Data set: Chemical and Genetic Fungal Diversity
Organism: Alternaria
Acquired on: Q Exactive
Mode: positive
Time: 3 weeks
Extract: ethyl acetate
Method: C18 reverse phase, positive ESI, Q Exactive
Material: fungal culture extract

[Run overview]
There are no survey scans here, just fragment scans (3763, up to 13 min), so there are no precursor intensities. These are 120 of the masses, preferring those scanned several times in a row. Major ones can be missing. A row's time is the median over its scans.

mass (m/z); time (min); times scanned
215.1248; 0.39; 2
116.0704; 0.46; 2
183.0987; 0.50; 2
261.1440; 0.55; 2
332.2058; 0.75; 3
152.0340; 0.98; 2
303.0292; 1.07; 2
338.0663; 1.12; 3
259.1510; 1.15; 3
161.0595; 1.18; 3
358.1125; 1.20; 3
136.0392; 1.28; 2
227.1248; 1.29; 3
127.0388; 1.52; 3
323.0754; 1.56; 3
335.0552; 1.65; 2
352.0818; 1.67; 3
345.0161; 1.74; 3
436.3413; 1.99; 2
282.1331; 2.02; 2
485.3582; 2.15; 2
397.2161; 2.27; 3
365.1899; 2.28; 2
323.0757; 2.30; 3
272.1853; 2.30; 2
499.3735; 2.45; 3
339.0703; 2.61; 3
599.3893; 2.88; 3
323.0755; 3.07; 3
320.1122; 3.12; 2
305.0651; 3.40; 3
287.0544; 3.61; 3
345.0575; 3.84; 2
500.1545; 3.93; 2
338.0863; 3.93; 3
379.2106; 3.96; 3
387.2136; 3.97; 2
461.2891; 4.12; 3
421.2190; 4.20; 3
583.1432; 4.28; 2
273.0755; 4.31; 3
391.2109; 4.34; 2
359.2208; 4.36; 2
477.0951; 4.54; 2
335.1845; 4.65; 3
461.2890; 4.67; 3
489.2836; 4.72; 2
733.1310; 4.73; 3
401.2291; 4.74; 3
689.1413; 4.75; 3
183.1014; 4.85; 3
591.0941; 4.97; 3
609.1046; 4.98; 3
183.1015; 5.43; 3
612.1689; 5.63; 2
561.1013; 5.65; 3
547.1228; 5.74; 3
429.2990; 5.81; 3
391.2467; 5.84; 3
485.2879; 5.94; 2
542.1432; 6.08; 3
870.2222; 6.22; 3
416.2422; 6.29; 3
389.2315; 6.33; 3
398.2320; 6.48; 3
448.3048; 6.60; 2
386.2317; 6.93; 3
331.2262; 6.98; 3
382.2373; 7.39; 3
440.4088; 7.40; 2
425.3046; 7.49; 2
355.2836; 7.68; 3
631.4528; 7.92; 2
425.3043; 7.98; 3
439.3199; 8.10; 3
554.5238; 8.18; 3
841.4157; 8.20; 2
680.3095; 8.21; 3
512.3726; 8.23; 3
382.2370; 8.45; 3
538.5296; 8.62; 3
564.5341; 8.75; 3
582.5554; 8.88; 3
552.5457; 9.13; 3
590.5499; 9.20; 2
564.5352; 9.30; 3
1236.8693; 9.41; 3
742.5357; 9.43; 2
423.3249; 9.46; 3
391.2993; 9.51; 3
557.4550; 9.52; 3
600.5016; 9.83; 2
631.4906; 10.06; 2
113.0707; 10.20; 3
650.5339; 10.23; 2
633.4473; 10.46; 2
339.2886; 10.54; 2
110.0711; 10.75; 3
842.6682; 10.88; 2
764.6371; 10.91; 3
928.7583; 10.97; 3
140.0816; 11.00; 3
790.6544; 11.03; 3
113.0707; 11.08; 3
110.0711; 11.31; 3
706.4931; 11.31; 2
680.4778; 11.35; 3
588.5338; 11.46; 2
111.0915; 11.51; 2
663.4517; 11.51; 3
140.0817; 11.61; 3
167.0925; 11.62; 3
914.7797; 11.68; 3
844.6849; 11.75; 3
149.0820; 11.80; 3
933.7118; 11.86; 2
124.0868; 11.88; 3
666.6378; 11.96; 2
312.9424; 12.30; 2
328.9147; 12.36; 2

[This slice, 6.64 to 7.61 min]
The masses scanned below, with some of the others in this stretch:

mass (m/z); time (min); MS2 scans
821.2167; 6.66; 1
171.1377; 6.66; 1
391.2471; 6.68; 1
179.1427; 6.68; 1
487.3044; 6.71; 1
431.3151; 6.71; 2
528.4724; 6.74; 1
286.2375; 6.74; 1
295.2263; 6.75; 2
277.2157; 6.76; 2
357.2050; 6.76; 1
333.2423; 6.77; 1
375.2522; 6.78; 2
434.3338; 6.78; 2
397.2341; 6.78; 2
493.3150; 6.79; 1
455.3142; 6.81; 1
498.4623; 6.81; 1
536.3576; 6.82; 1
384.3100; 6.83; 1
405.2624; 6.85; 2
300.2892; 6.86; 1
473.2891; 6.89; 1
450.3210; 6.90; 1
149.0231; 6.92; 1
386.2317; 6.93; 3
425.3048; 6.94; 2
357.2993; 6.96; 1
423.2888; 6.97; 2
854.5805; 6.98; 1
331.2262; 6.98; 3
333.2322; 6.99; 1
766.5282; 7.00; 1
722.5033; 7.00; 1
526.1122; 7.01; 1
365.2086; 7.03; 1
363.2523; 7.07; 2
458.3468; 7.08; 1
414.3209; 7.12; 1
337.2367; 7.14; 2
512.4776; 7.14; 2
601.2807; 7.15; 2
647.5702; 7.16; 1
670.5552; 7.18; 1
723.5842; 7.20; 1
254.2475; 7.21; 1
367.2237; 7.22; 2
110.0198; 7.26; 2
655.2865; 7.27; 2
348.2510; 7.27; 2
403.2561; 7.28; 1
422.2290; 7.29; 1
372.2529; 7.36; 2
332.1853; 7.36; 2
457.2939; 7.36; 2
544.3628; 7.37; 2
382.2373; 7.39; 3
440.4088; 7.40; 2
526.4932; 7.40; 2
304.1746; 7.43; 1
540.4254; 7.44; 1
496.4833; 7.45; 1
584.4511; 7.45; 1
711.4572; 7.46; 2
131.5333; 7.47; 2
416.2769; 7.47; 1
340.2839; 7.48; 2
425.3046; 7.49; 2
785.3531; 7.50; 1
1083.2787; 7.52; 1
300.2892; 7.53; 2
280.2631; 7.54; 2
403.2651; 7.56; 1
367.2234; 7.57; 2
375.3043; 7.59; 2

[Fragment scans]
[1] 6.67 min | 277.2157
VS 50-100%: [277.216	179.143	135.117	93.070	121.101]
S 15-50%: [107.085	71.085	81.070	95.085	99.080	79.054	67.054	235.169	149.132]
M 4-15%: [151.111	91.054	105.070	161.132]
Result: Ion formula C18H29O2+; adduct and structure open. Confidence 1.00.
Peak formulas, by exact mass:
- 67.054 C5H7+
- 71.085 C5H11+
- 79.054 C6H7+ (loss of C12H22O2)
- 81.070 C6H9+ (loss of C12H20O2)
- 91.054 C7H7+ (loss of C11H22O2)
- 93.070 C7H9+ (loss of C11H20O2)
- 95.085 C7H11+ (loss of C11H18O2)
- 99.080 C6H11O+ (loss of C12H18O)
- 105.070 C8H9+ (loss of C10H20O2)
- 107.085 C8H11+ (loss of C10H18O2)
- 121.101 C9H13+ (loss of C9H16O2)
- 135.117 C10H15+ (loss of C8H14O2)
- 149.132 C11H17+ (loss of C7H12O2)
- 151.111 C10H15O+ (loss of C8H14O)
- 161.132 C12H17+ (loss of C6H12O2)
- 179.143 C12H19O+ (loss of C6H10O)
- 235.169 C15H23O2+ (loss of C3H6)
- 277.216 C18H29O2+ precursor

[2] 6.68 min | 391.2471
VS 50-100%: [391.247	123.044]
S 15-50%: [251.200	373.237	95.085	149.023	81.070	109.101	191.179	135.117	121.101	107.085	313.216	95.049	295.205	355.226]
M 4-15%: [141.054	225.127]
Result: Ion formula C23H35O5+; adduct and structure open. Confidence 1.00. Likely class: Prenol lipids.
Peak formulas, by exact mass:
- 81.070 C6H9+
- 95.049 C6H7O+
- 95.085 C7H11+
- 107.085 C8H11+
- 109.101 C8H13+
- 121.101 C9H13+
- 123.044 C7H7O2+
- 135.117 C10H15+
- 141.054 C7H9O3+
- 149.023 C8H5O3+
- 191.179 C14H23+
- 251.200 C16H27O2+ (loss of C7H8O3)
- 295.205 C21H27O+
- 313.216 C21H29O2+ (loss of C2H6O3)
- 355.226 C23H31O3+ (loss of 2 H2O)
- 373.237 C23H33O4+ (loss of H2O)
- 391.247 C23H35O5+ precursor

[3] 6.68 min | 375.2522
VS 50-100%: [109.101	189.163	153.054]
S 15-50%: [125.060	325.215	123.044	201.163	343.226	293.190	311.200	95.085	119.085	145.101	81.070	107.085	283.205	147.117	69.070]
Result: Ion formula C23H35O4+; adduct and structure open. Confidence 0.99. Likely class: Prenol lipids.
Peak formulas, by exact mass:
- 69.070 C5H9+
- 81.070 C6H9+
- 95.085 C7H11+
- 107.085 C8H11+
- 109.101 C8H13+
- 119.085 C9H11+
- 123.044 C7H7O2+
- 125.060 C7H9O2+
- 145.101 C11H13+
- 147.117 C11H15+
- 153.054 C8H9O3+
- 189.163 C14H21+ (loss of C9H14O4)
- 201.163 C15H21+ (loss of C8H14O4)
- 283.205 C20H27O+ (loss of C3H8O3)
- 293.190 C21H25O+
- 311.200 C21H27O2+
- 325.215 C22H29O2+
- 343.226 C22H31O3+ (loss of CH4O)

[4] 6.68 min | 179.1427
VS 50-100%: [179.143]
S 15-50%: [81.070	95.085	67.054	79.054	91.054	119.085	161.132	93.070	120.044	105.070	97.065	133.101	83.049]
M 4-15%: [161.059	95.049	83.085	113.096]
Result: Ion formula C12H19O+; adduct and structure open. Confidence 1.00.
Peak formulas, by exact mass:
- 67.054 C5H7+ (loss of C7H12O)
- 79.054 C6H7+ (loss of C6H12O)
- 81.070 C6H9+ (loss of C6H10O)
- 83.049 C5H7O+ (loss of C7H12)
- 83.085 C6H11+ (loss of C6H8O)
- 91.054 C7H7+ (loss of C5H12O)
- 93.070 C7H9+ (loss of C5H10O)
- 95.049 C6H7O+ (loss of C6H12)
- 95.085 C7H11+ (loss of C5H8O)
- 97.065 C6H9O+ (loss of C6H10)
- 105.070 C8H9+ (loss of C4H10O)
- 113.096 C7H13O+ (loss of C5H6)
- 119.085 C9H11+ (loss of C3H8O)
- 133.101 C10H13+ (loss of C2H6O)
- 161.132 C12H17+ (loss of H2O)
- 179.143 C12H19O+ precursor

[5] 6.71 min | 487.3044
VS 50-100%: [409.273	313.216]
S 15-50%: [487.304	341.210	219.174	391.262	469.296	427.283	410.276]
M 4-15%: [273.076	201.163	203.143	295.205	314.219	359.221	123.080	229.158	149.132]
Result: Ion formula C29H43O6+; adduct and structure open. Confidence 1.00.
Peak formulas, by exact mass:
- 123.080 C8H11O+
- 149.132 C11H17+
- 201.163 C15H21+
- 203.143 C14H19O+
- 219.174 C15H23O+
- 229.158 C16H21O+
- 273.076 C15H13O5+
- 295.205 C21H27O+ (loss of C8H16O5)
- 313.216 C21H29O2+ (loss of C8H14O4)
- 341.210 C22H29O3+ (loss of C7H14O3)
- 359.221 C22H31O4+ (loss of C7H12O2)
- 391.262 C27H35O2+
- 409.273 C27H37O3+ (loss of C2H6O3)
- 427.283 C27H39O4+ (loss of C2H4O2)
- 469.296 C29H41O5+ (loss of H2O)
- 487.304 C29H43O6+ precursor

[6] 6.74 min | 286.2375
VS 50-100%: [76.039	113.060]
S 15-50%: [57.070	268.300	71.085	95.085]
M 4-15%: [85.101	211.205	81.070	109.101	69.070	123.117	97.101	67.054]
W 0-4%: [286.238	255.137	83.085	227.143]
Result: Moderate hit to Gly-C14:0, CCCCCCCCCCCCCC(=O)NCC(=O)O; C16H31NO3 as [M+H]+. The formula is firmer than the structure. Chain, branch and double-bond positions are not determined. Belongs to Carboxylic acids and derivatives.
Peak formulas, by exact mass:
- 57.070 C4H9+
- 67.054 C5H7+
- 69.070 C5H9+
- 71.085 C5H11+
- 76.039 C2H6NO2+
- 81.070 C6H9+
- 83.085 C6H11+
- 85.101 C6H13+
- 95.085 C7H11+ (loss of C9H21NO3)
- 97.101 C7H13+ (loss of C9H19NO3)
- 109.101 C8H13+ (loss of C8H19NO3)
- 123.117 C9H15+ (loss of C7H17NO3)
- 286.238 C16H32NO3+ precursor

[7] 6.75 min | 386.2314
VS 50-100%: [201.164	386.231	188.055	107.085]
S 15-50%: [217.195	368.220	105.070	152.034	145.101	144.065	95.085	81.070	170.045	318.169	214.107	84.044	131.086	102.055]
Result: C23H32NO4+; most likely C23H31NO4 as [M+H]+. No structure assigned. Confidence 0.93.
Peak formulas, by exact mass:
- 81.070 C6H9+
- 84.044 C4H6NO+
- 95.085 C7H11+
- 102.055 C4H8NO2+
- 105.070 C8H9+
- 107.085 C8H11+
- 131.086 C10H11+
- 144.065 C6H10NO3+
- 145.101 C11H13+
- 152.034 C7H6NO3+
- 170.045 C7H8NO4+
- 201.164 C15H21+ (loss of C8H11NO4)
- 214.107 C10H16NO4+ (loss of C13H16)
- 217.195 C16H25+ (loss of C7H7NO4)
- 318.169 C18H24NO4+ (loss of C5H8)
- 368.220 C23H30NO3+ (loss of H2O)
- 386.231 C23H32NO4+ precursor

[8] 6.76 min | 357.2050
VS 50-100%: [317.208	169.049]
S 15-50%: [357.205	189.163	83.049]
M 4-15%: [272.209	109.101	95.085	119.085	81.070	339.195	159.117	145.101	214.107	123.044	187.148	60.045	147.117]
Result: Ion formula C22H29O4+; adduct and structure open. Confidence 1.00.
Peak formulas, by exact mass:
- 81.070 C6H9+
- 83.049 C5H7O+
- 95.085 C7H11+
- 109.101 C8H13+
- 119.085 C9H11+
- 123.044 C7H7O2+
- 145.101 C11H13+
- 147.117 C11H15+
- 159.117 C12H15+ (loss of C10H14O4)
- 169.049 C8H9O4+ (loss of C14H20)
- 187.148 C14H19+ (loss of C8H10O4)
- 189.163 C14H21+ (loss of C8H8O4)
- 339.195 C22H27O3+ (loss of H2O)
- 357.205 C22H29O4+ precursor

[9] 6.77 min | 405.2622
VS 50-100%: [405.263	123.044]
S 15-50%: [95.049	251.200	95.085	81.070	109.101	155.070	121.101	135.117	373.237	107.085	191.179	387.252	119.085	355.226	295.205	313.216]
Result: C24H37O5+; most likely C24H36O5 as [M+H]+. No structure assigned. Confidence 0.80. Likely class: Prenol lipids.
Peak formulas, by exact mass:
- 81.070 C6H9+
- 95.049 C6H7O+
- 95.085 C7H11+
- 107.085 C8H11+
- 109.101 C8H13+
- 119.085 C9H11+
- 121.101 C9H13+
- 123.044 C7H7O2+
- 135.117 C10H15+
- 155.070 C8H11O3+
- 191.179 C14H23+
- 251.200 C16H27O2+ (loss of C8H10O3)
- 295.205 C21H27O+
- 313.216 C21H29O2+ (loss of C3H8O3)
- 355.226 C23H31O3+
- 373.237 C23H33O4+ (loss of CH4O)
- 387.252 C24H35O4+ (loss of H2O)
- 405.263 C24H37O5+ precursor

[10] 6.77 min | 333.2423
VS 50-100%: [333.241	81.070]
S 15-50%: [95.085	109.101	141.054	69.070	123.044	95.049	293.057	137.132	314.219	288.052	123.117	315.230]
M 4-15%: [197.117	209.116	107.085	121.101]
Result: Ion formula C21H33O3+; adduct and structure open. Confidence 0.99.
Peak formulas, by exact mass:
- 69.070 C5H9+
- 81.070 C6H9+
- 95.049 C6H7O+
- 95.085 C7H11+
- 107.085 C8H11+
- 109.101 C8H13+
- 121.101 C9H13+
- 123.044 C7H7O2+
- 123.117 C9H15+
- 137.132 C10H17+ (loss of C11H16O3)
- 141.054 C7H9O3+ (loss of C14H24)
- 197.117 C11H17O3+ (loss of C10H16)
- 209.116 C12H17O3+ (loss of C9H16)
- 333.241 C21H33O3+ precursor

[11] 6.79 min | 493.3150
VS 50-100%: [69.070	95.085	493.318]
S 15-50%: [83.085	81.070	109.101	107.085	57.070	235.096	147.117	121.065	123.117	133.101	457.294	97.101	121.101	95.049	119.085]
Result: Ion formula C28H45O7+; adduct and structure open. Confidence 0.97.
Peak formulas, by exact mass:
- 57.070 C4H9+
- 69.070 C5H9+
- 81.070 C6H9+
- 83.085 C6H11+
- 95.049 C6H7O+
- 95.085 C7H11+
- 97.101 C7H13+
- 107.085 C8H11+
- 109.101 C8H13+
- 119.085 C9H11+
- 121.065 C8H9O+
- 121.101 C9H13+
- 123.117 C9H15+
- 133.101 C10H13+
- 147.117 C11H15+
- 235.096 C13H15O4+
- 457.294 C28H41O5+ (loss of 2 H2O)
- 493.318 C28H45O7+ precursor

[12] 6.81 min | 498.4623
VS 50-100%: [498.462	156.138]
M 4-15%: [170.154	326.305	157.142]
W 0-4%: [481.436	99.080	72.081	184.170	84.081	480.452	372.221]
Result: C29H60N3O3+; most likely C29H59N3O3 as [M+H]+. No structure assigned. Confidence 0.73.
Peak formulas, by exact mass:
- 156.138 C9H18NO+
- 170.154 C10H20NO+
- 326.305 C20H40NO2+ (loss of C9H20N2O)
- 498.462 C29H60N3O3+ precursor

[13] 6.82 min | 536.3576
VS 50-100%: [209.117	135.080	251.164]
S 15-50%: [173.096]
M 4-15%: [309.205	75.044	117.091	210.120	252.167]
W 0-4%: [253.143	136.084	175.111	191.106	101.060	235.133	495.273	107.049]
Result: C30H50NO7+; most likely C30H46O7 as [M+NH4]+. No structure assigned. Confidence 0.97. Likely class: Benzene and substituted derivatives.
Peak formulas, by exact mass:
- 75.044 C3H7O2+
- 117.091 C6H13O2+
- 135.080 C9H11O+
- 173.096 C12H13O+
- 209.117 C12H17O3+
- 251.164 C15H23O3+
- 309.205 C18H29O4+

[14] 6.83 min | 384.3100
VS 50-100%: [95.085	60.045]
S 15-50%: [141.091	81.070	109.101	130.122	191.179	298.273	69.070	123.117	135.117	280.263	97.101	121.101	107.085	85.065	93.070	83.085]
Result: Ion formula C22H42NO4+; adduct and structure open. Confidence 0.99.
Peak formulas, by exact mass:
- 69.070 C5H9+
- 81.070 C6H9+
- 83.085 C6H11+
- 85.065 C5H9O+
- 93.070 C7H9+
- 95.085 C7H11+
- 97.101 C7H13+
- 107.085 C8H11+
- 109.101 C8H13+
- 121.101 C9H13+
- 123.117 C9H15+
- 135.117 C10H15+
- 141.091 C8H13O2+
- 191.179 C14H23+ (loss of C8H19NO4)
- 280.263 C18H34NO+ (loss of C4H8O3)
- 298.273 C18H36NO2+ (loss of C4H6O2)

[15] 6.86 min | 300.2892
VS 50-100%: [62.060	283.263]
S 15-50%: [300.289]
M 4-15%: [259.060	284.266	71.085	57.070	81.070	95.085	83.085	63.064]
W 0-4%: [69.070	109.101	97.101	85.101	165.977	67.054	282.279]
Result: [M+H]+ of Palmitoylethanolamide (C18H37NO2); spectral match. CCCCCCCCCCCCCCCC(=O)NCCO In shorthand, NAE 16:0. Branching and double-bond position are not determined by this spectrum. Compound class: Organic acids and derivatives / Carboximidic acids and derivatives.
Peak formulas, by exact mass:
- 57.070 C4H9+
- 62.060 C2H8NO+
- 67.054 C5H7+
- 69.070 C5H9+
- 71.085 C5H11+
- 81.070 C6H9+
- 83.085 C6H11+
- 85.101 C6H13+
- 95.085 C7H11+
- 97.101 C7H13+
- 109.101 C8H13+
- 282.279 C18H36NO+ (loss of H2O)
- 283.263 C18H35O2+ (loss of NH3)
- 300.289 C18H38NO2+ precursor

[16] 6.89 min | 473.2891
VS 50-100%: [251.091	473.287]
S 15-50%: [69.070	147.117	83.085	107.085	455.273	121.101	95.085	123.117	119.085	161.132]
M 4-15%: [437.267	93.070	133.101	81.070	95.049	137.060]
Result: Ion formula C28H41O6+; adduct and structure open. Confidence 0.99.
Peak formulas, by exact mass:
- 69.070 C5H9+
- 81.070 C6H9+
- 83.085 C6H11+
- 93.070 C7H9+
- 95.049 C6H7O+
- 95.085 C7H11+
- 107.085 C8H11+
- 119.085 C9H11+
- 121.101 C9H13+
- 123.117 C9H15+
- 133.101 C10H13+
- 137.060 C8H9O2+
- 147.117 C11H15+
- 161.132 C12H17+
- 251.091 C13H15O5+
- 437.267 C28H37O4+ (loss of 2 H2O)
- 473.287 C28H41O6+ precursor
Possible structures for C28H40O6 [M+H]+ (probability):
- Macrocarpal E, CC(C)CC(c1c(O)c(C=O)c(O)c(C=O)c1O)C1CCC(C)C2=CC(C(C)(C)O)CCC21C 19%
- CC(C)CC(=O)c1c(O)c(C=O)c(O)c(CC2(C)CC3C(C2)C(C)(O)CCC2C3C2(C)C)c1O 10%
- CC(C)CC(=O)c1c(O)c(C=O)c(O)c(CC2(C)CCC3C2=CC(C(C)(C)O)CCC3C)c1O 6%
- C=C1CCC(Cc2c(O)c(C=O)c(O)c(C(=O)CC(C)C)c2O)C2(C)CCC(C(C)(C)O)CC12 6%
- CC(C)CC(=O)c1c(O)c(C=O)c(O)c(CC2(C)CCC3C2C2C(CCC3(C)O)C2(C)C)c1O 4%
- not listed 55%

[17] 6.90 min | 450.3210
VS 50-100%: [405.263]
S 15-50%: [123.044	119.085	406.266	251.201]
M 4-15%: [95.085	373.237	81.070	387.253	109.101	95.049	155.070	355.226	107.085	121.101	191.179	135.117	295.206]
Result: C26H44NO5+; most likely C26H40O5 as [M+NH4]+. No structure assigned. Confidence 0.95.
Peak formulas, by exact mass:
- 81.070 C6H9+
- 95.049 C6H7O+
- 95.085 C7H11+
- 107.085 C8H11+
- 109.101 C8H13+
- 119.085 C9H11+
- 121.101 C9H13+
- 123.044 C7H7O2+
- 135.117 C10H15+
- 155.070 C8H11O3+
- 191.179 C14H23+
- 251.201 C16H27O2+ (loss of C10H17NO3)
- 355.226 C23H31O3+
- 373.237 C23H33O4+
- 387.253 C24H35O4+
- 405.263 C24H37O5+ (loss of C2H7N)

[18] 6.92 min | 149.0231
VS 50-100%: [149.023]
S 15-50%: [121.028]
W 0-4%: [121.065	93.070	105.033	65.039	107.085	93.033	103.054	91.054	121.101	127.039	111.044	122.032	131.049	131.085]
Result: Ion formula C8H5O3+; adduct and structure open. Confidence 1.00.
Peak formulas, by exact mass:
- 65.039 C5H5+ (loss of C3O3)
- 93.033 C6H5O+ (loss of C2O2)
- 105.033 C7H5O+ (loss of CO2)
- 121.028 C7H5O2+ (loss of CO)
- 149.023 C8H5O3+ precursor

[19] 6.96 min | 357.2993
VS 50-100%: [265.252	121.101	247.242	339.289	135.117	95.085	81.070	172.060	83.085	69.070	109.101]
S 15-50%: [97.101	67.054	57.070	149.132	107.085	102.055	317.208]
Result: Ion formula C21H41O4+; adduct and structure open. Confidence 1.00. Likely class: Glycerolipids.
Peak formulas, by exact mass:
- 57.070 C4H9+
- 67.054 C5H7+
- 69.070 C5H9+
- 81.070 C6H9+
- 83.085 C6H11+
- 95.085 C7H11+
- 97.101 C7H13+
- 107.085 C8H11+
- 109.101 C8H13+
- 121.101 C9H13+
- 135.117 C10H15+
- 149.132 C11H17+
- 247.242 C18H31+
- 265.252 C18H33O+ (loss of C3H8O3)
- 339.289 C21H39O3+ (loss of H2O)

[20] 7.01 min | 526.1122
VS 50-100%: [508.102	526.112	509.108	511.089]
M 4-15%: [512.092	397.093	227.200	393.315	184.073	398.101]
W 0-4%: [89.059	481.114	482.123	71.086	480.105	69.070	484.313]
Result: Ion formula C29H20NO9+; adduct and structure open. Confidence 0.95.
Peak formulas, by exact mass:
- 398.101 C24H16NO5+ (loss of C5H4O4)
- 508.102 C29H18NO8+ (loss of H2O)
- 509.108 C29H19NO8+•
- 511.089 C28H17NO9+•
- 526.112 C29H20NO9+ precursor

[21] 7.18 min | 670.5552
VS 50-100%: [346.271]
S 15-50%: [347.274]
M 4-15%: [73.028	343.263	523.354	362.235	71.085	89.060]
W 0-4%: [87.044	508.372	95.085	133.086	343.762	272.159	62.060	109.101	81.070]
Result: Best ion formula, uncertain: C40H74N2NaO4+. What was isolated is the M+1 isotope of that ion. Confidence 0.58.

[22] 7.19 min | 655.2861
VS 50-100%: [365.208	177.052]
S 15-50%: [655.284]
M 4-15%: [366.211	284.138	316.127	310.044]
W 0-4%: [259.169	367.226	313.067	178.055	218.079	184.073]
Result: Formula: undetermined. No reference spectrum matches.

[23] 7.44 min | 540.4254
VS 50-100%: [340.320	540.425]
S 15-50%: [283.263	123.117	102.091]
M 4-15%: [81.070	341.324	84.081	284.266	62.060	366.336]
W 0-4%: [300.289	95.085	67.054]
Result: C31H58NO6+; most likely C31H57NO6 as [M+H]+. No structure assigned. Confidence 0.96. Likely class: Fatty Acyls.
Peak formulas, by exact mass:
- 62.060 C2H8NO+
- 81.070 C6H9+
- 84.081 C5H10N+
- 102.091 C5H12NO+
- 123.117 C9H15+
- 283.263 C18H35O2+
- 340.320 C21H42NO2+
- 366.336 C23H44NO2+ (loss of C8H14O4)
- 540.425 C31H58NO6+ precursor
Possible structures for C31H57NO6 [M+H]+ (probability):
- CCCCCCCCCCCCCCCC(=O)OCCN1C(C)(C)CC(OC(=O)CCC(=O)O)CC1(C)C (in silico) 23%
- not listed 77%

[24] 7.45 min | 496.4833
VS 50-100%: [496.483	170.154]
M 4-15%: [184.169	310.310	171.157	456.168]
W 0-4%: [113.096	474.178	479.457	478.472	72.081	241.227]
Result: C30H62N3O2+; most likely C30H61N3O2 as [M+H]+. No structure assigned. Confidence 0.92. Likely class: Fatty Acyls.
Peak formulas, by exact mass:
- 170.154 C10H20NO+
- 184.169 C11H22NO+
- 310.310 C20H40NO+ (loss of C10H22N2O)
- 496.483 C30H62N3O2+ precursor
Possible structures for C30H61N3O2 [M+H]+ (probability):
- CCCCCCCCCCCCCCCC(=O)NCCCCNCCCNC(=O)CCCCCC (in silico) 11%
- not listed 89%

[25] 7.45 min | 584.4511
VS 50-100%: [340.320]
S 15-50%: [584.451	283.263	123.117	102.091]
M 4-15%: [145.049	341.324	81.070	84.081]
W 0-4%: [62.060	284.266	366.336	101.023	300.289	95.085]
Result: C33H62NO7+; most likely C33H61NO7 as [M+H]+. No structure assigned. Confidence 0.93. Likely class: Fatty Acyls.
Peak formulas, by exact mass:
- 81.070 C6H9+
- 84.081 C5H10N+
- 102.091 C5H12NO+
- 123.117 C9H15+
- 145.049 C6H9O4+
- 283.263 C18H35O2+
- 340.320 C21H42NO2+
- 584.451 C33H62NO7+ precursor
Possible structures for C33H61NO7 [M+H]+ (probability):
- CCCCCCCCCCCCCCCC(=O)OCCN1C(C)(C)CC(OC(=O)CCC(=O)OCCO)CC1(C)C (in silico) 19%
- not listed 81%

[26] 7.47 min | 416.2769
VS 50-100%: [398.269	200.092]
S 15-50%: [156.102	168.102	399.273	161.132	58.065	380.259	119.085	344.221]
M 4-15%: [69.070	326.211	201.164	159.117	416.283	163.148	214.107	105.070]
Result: C25H38NO4+; most likely C25H37NO4 as [M+H]+. No structure assigned. Confidence 0.96.
Peak formulas, by exact mass:
- 58.065 C3H8N+
- 69.070 C5H9+
- 105.070 C8H9+
- 119.085 C9H11+
- 156.102 C8H14NO2+
- 159.117 C12H15+
- 161.132 C12H17+
- 163.148 C12H19+
- 168.102 C9H14NO2+
- 200.092 C9H14NO4+
- 201.164 C15H21+
- 214.107 C10H16NO4+
- 326.211 C21H28NO2+ (loss of C4H10O2)
- 344.221 C21H30NO3+ (loss of C4H8O)
- 380.259 C25H34NO2+ (loss of 2 H2O)
- 398.269 C25H36NO3+ (loss of H2O)
- 416.283 C25H38NO4+ precursor
Possible structures for C25H37NO4 [M+H]+ (probability):
- CC1CC(C)C2C(C=CC(C3(C)OC3C)C2C(=O)C2=C(O)C(C(C)C)N(C)C2=O)C1 30%
- not listed 70%

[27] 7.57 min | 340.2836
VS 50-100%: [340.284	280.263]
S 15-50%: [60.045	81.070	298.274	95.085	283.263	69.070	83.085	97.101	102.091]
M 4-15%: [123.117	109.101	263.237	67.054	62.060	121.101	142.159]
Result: Ion formula C20H38NO3+; adduct and structure open. Confidence 1.00.
Peak formulas, by exact mass:
- 60.045 C2H6NO+
- 62.060 C2H8NO+
- 67.054 C5H7+
- 69.070 C5H9+
- 81.070 C6H9+
- 83.085 C6H11+
- 95.085 C7H11+
- 97.101 C7H13+
- 102.091 C5H12NO+
- 109.101 C8H13+
- 121.101 C9H13+
- 123.117 C9H15+
- 142.159 C9H20N+ (loss of C11H18O3)
- 263.237 C18H31O+ (loss of C2H7NO2)
- 280.263 C18H34NO+ (loss of C2H4O2)
- 283.263 C18H35O2+ (loss of C2H3NO)
- 298.274 C18H36NO2+ (loss of C2H2O)
- 340.284 C20H38NO3+ precursor

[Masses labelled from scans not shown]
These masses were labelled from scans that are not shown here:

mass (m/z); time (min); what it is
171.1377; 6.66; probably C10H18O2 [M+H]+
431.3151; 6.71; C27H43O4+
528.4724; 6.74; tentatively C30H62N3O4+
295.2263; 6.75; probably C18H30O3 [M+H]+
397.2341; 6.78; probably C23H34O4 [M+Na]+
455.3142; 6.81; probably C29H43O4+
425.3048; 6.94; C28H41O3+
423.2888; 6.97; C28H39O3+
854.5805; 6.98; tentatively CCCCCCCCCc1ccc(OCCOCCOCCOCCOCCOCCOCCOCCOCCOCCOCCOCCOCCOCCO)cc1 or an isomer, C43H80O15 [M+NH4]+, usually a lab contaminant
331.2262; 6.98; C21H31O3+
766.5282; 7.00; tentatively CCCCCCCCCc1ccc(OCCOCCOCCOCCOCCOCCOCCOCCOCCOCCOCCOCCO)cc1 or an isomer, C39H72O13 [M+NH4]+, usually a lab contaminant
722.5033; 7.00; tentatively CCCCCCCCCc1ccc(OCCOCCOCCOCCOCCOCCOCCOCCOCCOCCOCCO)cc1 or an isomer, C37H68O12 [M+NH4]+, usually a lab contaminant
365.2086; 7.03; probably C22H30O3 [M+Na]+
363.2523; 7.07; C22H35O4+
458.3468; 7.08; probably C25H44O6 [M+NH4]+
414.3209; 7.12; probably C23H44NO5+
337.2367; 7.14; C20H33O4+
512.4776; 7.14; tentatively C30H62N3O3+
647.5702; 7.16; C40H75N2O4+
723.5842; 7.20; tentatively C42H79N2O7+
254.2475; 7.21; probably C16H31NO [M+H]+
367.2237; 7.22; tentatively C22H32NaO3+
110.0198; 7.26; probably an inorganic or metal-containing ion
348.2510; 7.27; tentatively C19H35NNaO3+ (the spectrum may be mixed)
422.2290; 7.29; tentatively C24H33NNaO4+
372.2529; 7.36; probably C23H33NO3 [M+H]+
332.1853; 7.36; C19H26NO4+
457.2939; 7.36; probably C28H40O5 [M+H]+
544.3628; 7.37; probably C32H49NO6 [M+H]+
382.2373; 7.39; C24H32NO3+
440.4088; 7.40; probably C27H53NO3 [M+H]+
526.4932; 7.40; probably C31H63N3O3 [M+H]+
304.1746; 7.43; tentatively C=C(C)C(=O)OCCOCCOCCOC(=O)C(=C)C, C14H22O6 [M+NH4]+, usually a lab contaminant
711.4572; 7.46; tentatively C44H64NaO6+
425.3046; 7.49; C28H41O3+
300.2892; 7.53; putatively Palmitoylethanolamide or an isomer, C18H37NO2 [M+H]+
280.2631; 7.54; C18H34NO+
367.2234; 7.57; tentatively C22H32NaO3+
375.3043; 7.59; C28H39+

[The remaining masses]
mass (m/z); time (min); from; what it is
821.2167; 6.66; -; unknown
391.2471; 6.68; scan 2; C23H35O5+
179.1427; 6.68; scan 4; C12H19O+
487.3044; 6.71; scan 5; C29H43O6+
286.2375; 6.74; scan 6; tentatively Gly-C14:0 or an isomer, C16H31NO3 [M+H]+
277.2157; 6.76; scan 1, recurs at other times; C18H29O2+ (perhaps background, or a peak's tail)
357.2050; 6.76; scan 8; C22H29O4+
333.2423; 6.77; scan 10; C21H33O3+
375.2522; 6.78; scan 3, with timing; probably [M+H]+ of the molecule that gives 397.2341 (C23H34O4)
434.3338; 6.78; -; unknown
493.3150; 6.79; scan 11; C28H45O7+
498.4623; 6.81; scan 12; probably C29H59N3O3 [M+H]+
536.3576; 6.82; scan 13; probably C30H46O7 [M+NH4]+
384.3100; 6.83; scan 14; C22H42NO4+
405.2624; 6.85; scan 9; probably C24H36O5 [M+H]+
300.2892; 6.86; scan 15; putatively Palmitoylethanolamide or an isomer, C18H37NO2 [M+H]+
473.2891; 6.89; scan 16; C28H41O6+
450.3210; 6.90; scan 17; probably C26H40O5 [M+NH4]+
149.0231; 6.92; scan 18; C8H5O3+
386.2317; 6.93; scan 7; probably C23H31NO4 [M+H]+
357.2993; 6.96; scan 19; C21H41O4+
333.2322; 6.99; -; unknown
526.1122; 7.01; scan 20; C29H20NO9+
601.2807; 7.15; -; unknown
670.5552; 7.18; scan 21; perhaps an isotope peak of C40H74N2NaO4+
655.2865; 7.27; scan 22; unknown
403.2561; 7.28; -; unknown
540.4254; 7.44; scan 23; probably C31H57NO6 [M+H]+
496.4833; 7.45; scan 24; probably C30H61N3O2 [M+H]+
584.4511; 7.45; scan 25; probably C33H61NO7 [M+H]+
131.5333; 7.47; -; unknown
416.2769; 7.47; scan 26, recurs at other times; probably C25H37NO4 [M+H]+ (perhaps background, or a peak's tail)
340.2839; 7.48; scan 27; C20H38NO3+
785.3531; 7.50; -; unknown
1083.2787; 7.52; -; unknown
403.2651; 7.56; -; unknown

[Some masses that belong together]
- At 6.78 min, 2 masses probably come from one molecule, C23H34O4: 397.2341 [M+Na]+ and 375.2522 [M+H]+.